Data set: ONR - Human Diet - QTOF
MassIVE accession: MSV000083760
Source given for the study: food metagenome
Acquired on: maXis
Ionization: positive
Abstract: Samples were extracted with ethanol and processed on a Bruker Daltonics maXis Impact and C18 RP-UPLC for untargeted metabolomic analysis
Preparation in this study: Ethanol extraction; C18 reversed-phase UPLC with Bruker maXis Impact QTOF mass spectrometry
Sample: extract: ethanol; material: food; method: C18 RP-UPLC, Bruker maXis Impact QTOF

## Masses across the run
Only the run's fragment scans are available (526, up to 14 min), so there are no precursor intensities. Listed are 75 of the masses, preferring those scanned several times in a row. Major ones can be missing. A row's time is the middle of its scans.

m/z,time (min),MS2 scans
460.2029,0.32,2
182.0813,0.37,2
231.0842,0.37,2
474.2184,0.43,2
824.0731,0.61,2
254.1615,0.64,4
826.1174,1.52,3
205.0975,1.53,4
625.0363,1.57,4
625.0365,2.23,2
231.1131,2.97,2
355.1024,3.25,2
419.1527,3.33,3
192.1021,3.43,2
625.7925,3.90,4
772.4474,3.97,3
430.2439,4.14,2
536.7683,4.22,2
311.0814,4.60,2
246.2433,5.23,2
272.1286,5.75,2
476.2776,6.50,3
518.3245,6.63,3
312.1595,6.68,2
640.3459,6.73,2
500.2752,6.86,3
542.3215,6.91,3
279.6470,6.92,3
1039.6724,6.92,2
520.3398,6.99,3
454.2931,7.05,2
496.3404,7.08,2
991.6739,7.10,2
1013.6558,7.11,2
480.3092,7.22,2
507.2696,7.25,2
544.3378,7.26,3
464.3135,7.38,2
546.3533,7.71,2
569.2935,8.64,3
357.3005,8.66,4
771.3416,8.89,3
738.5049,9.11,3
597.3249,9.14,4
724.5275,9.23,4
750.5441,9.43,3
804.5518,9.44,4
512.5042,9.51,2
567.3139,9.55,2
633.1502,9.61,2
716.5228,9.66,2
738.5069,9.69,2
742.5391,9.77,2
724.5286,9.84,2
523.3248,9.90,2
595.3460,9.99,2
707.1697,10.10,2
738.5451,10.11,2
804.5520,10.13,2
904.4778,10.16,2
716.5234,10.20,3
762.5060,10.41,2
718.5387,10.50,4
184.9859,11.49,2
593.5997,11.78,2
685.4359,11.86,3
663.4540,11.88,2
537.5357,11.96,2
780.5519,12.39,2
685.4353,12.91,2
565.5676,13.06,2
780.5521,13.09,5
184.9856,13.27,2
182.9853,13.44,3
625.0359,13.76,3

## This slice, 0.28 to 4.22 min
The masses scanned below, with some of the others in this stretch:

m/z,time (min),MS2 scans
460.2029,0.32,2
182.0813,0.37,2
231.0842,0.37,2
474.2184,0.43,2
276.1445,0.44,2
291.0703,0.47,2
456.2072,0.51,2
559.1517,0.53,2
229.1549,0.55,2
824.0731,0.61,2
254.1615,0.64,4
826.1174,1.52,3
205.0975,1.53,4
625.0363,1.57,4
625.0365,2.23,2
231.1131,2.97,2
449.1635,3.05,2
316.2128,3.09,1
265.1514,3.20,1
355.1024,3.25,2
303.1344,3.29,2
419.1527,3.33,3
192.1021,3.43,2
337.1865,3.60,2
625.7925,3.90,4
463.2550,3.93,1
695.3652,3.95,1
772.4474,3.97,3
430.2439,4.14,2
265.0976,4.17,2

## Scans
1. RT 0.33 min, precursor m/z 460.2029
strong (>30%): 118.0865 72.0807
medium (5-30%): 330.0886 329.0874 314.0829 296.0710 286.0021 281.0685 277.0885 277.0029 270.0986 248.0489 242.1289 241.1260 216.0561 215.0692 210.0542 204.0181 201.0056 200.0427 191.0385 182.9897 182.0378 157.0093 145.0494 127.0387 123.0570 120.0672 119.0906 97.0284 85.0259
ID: Fragments with one fitting formula: 127.0387 C6H7O3+, 118.0865 C5H12NO2+, 97.0284 C5H5O2+, 72.0807 C4H10N+.

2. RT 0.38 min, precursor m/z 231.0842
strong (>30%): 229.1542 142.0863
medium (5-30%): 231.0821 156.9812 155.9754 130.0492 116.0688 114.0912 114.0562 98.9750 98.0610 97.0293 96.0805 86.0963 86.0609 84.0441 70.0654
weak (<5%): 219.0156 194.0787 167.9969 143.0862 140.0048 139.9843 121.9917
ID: Fragments with one fitting formula: 96.0805 C6H10N+, 84.0441 C4H6NO+, 70.0654 C4H8N+.

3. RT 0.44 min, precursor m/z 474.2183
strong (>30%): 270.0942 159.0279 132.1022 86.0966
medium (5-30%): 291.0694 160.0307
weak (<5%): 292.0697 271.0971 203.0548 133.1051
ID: Ion formula probably C18H36NO13+. Another ion of the same compound would help confirm this.
Peaks: 86.0966 C5H12N+; 132.1022 C6H14NO2+

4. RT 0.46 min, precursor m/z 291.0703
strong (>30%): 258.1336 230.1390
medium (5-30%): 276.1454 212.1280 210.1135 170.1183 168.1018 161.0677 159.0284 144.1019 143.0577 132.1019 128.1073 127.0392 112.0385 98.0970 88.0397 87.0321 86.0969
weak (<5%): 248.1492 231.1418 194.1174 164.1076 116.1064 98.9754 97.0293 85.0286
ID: The ion is C10H12N4NaO5+. Much of the strong signal is not assigned to this ion.

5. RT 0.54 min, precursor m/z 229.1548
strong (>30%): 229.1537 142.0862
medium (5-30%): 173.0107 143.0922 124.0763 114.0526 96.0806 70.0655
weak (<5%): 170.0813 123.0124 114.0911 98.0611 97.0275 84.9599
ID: [M]+ of C11H21N2O3; best candidate, uncertain: Tmap, CC(C(=O)N1CCCC1C(=O)[O-])[N+](C)(C)C.
Peaks: 70.0655 C4H8N+ (loss of C7H13NO3); 96.0806 C6H10N+ (loss of C5H11NO3); 98.0611 C5H8NO+ (loss of C6H13NO2); 114.0911 C6H12NO+ (loss of C5H9NO2); 124.0763 C7H10NO+ (loss of C4H11NO2); 142.0862 C7H12NO2+ (loss of C4H9NO); 170.0813 C8H12NO3+ (loss of C3H9N); 229.1537 precursor
Candidates, with the chance of each: Tmap, CC(C(=O)N1CCCC1C(=O)[O-])[N+](C)(C)C as [M]+, p=67%; C[N+](C)(C)CCC(=O)N1CCCC1C(=O)O as [M]+ (in silico), p=3%; other, p=30%

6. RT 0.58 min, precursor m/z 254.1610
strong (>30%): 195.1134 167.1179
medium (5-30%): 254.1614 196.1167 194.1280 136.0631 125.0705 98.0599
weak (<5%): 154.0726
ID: Tentatively Verpacamide A, NC(N)=NCCCC1NC(=O)C2CCCN2C1=O or a related isomer (C11H19N5O2, [M+H]+). Class: Carboxylic acids and derivatives.
Peaks: 98.0599 C5H8NO+ (loss of C6H12N4O); 125.0705 C6H9N2O+ (loss of C5H11N3O); 167.1179 C9H15N2O+ (loss of C2H5N3O); 195.1134 C10H15N2O2+ (loss of CH5N3); 254.1614 precursor

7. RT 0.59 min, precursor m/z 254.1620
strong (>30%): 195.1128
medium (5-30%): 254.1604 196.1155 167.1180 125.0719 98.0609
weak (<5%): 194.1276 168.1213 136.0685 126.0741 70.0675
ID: Ion formula probably C11H20N5O2+. A better scan would help confirm this.
Peaks: 98.0609 C5H8NO+ (loss of C6H12N4O); 125.0719 C6H9N2O+ (loss of C5H11N3O); 167.1180 C9H15N2O+ (loss of C2H5N3O); 195.1128 C10H15N2O2+ (loss of CH5N3); 254.1604 precursor
Candidates for C11H19N5O2 [M+H]+, with the chance of each: Verpacamide A, NC(N)=NCCCC1NC(=O)C2CCCN2C1=O, p=32%; other, p=68%

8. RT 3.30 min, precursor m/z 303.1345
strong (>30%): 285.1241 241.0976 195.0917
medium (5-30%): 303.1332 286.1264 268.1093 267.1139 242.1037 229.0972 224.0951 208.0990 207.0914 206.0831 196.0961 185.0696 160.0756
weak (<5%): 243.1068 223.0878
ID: [M+H]+ of C16H18N2O4; best candidate, uncertain: Aspergillspin B, OCC(O)C(O)CC(O)c1nccc2c1[nH]c1ccccc12. Class: Harmala alkaloids.
Peaks: 160.0756 C10H10NO+ (loss of C6H9NO3); 195.0917 C13H11N2+ (loss of C3H8O4); 207.0914 C14H11N2+; 229.0972 C13H13N2O2+ (loss of C3H6O2); 241.0976 C14H13N2O2+ (loss of C2H6O2); 267.1139 C16H15N2O2+ (loss of 2 H2O); 285.1241 C16H17N2O3+ (loss of H2O); 303.1332 precursor
Candidates for C16H18N2O4 [M+H]+, with the chance of each: Aspergillspin B, OCC(O)C(O)CC(O)c1nccc2c1[nH]c1ccccc12, p=60%; other, p=40%

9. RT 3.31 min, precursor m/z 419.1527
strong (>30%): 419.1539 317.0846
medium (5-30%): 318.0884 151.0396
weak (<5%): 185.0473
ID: Ion C16H28NaO11+, likely [M+Na]+ of C16H28O11; structure open. Class: Fatty Acyls. A better scan would help confirm this.
Peaks: 151.0396 C8H7O3+; 317.0846 C11H18NaO9+ (loss of C5H10O2); 419.1539 precursor
Candidates for C16H28O11 [M+Na]+, with the chance of each: CCC(C)C(=O)OC1OC(COC2OCC(O)C(O)C2O)C(O)C(O)C1O, p=13%; 1-(3-Methylbutanoyl)-6-apiosylglucose, CC(C)CC(=O)OC1OC(COC2OCC(O)(CO)C2O)C(O)C(O)C1O, p=5%; other, p=82%

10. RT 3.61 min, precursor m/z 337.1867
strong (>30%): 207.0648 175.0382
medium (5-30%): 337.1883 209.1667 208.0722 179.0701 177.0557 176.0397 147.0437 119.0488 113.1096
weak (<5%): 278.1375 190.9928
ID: [M+H]+ of C16H24N4O4; best candidate, uncertain: Sinapoylagmatine, COc1cc(C=CC(=O)NCCCCN=C(N)N)cc(OC)c1O. Class: Cinnamic acids and derivatives.
Peaks: 119.0488 C8H7O+; 147.0437 C9H7O2+ (loss of C7H18N4O2); 177.0557 C10H9O3+ (loss of C6H16N4O); 179.0701 C10H11O3+ (loss of C6H14N4O); 207.0648 C11H11O4+ (loss of C5H14N4); 208.0722 C9H10N3O3+ (loss of C7H15NO); 337.1883 precursor
Candidates for C16H24N4O4 [M+H]+, with the chance of each: Sinapoylagmatine, COc1cc(C=CC(=O)NCCCCN=C(N)N)cc(OC)c1O, p=65%; other, p=35%

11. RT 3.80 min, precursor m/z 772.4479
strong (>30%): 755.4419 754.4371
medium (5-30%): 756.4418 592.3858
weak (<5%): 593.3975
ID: Ion C39H66NO14+, likely [M+H]+ of C39H65NO14; structure open. A better scan would help confirm this.
Peaks: 592.3858 C33H54NO8+ (loss of C6H12O6); 754.4371 C39H64NO13+ (loss of H2O)

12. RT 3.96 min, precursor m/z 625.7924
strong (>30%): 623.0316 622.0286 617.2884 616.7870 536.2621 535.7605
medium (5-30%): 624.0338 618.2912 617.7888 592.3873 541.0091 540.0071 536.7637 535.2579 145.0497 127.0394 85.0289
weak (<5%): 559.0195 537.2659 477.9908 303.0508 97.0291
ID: Fragments with one fitting formula: 145.0497 C6H9O4+, 127.0394 C6H7O3+, 85.0289 C4H5O2+.

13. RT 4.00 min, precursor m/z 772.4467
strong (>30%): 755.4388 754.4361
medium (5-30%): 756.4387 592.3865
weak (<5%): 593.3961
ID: Ion C39H66NO14+, likely [M+H]+ of C39H65NO14; structure open.
Peaks: 592.3865 C33H54NO8+ (loss of C6H12O6); 754.4361 C39H64NO13+ (loss of H2O)

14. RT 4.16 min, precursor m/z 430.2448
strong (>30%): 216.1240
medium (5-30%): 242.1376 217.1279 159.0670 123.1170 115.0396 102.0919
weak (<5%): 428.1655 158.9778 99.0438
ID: Likely COC(=O)CCC(=O)OCCN1C(C)(C)CC(OC(=O)CCC(=O)OC)CC1(C)C (C21H35NO8, [M+H]+). Class: Carboxylic acids and derivatives.
Peaks: 102.0919 C5H12NO+; 115.0396 C5H7O3+; 123.1170 C9H15+; 216.1240 C10H18NO4+
Candidates for C21H35NO8 [M+H]+, with the chance of each: COC(=O)CCC(=O)OCCN1C(C)(C)CC(OC(=O)CCC(=O)OC)CC1(C)C, p=78%; other, p=22%

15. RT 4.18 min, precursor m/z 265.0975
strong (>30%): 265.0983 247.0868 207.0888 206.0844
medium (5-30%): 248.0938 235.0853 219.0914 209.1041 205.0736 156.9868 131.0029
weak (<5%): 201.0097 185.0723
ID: Likely Perlolyrine, OCc1ccc(-c2nccc3c2[nH]c2ccccc23)o1 (C16H12N2O2, [M+H]+).
Peaks: 206.0844 C14H10N2+•; 219.0914 C15H11N2+ (loss of CH2O2); 247.0868 C16H11N2O+ (loss of H2O); 265.0983 precursor
Candidates for C16H12N2O2 [M+H]+, with the chance of each: Perlolyrine, OCc1ccc(-c2nccc3c2[nH]c2ccccc23)o1, p=73%; other, p=27%

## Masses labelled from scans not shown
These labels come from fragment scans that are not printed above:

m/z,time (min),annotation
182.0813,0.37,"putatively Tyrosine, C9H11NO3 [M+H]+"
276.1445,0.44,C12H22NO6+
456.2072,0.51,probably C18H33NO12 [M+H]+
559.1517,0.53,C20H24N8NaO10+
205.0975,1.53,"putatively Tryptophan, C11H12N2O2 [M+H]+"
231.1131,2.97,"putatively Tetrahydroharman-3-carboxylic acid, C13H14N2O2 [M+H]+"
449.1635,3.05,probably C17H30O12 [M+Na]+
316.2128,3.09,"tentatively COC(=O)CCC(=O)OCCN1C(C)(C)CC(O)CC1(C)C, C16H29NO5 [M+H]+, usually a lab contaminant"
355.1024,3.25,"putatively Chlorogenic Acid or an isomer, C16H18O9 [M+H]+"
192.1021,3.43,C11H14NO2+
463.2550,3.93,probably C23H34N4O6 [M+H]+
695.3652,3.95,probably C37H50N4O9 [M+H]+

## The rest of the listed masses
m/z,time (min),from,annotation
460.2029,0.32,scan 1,unknown
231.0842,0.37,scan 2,unknown
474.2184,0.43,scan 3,tentatively C18H36NO13+
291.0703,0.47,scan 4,probably C10H12N4NaO5+ (the spectrum may be mixed)
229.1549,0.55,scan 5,"tentatively Tmap, C11H21N2O3 [M]+"
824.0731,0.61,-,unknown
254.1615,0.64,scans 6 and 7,"tentatively Verpacamide A or an isomer, C11H19N5O2 [M+H]+"
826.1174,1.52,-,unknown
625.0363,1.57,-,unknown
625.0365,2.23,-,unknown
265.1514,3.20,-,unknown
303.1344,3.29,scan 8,"tentatively Aspergillspin B, C16H18N2O4 [M+H]+"
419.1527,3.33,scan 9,probably C16H28O11 [M+Na]+
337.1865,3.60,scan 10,"tentatively Sinapoylagmatine, C16H24N4O4 [M+H]+"
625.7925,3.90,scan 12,unknown
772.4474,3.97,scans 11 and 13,probably C39H65NO14 [M+H]+
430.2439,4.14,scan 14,"likely COC(=O)CCC(=O)OCCN1C(C)(C)CC(OC(=O)CCC(=O)OC)CC1(C)C, C21H35NO8 [M+H]+, usually a lab contaminant"
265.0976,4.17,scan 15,"likely Perlolyrine, C16H12N2O2 [M+H]+"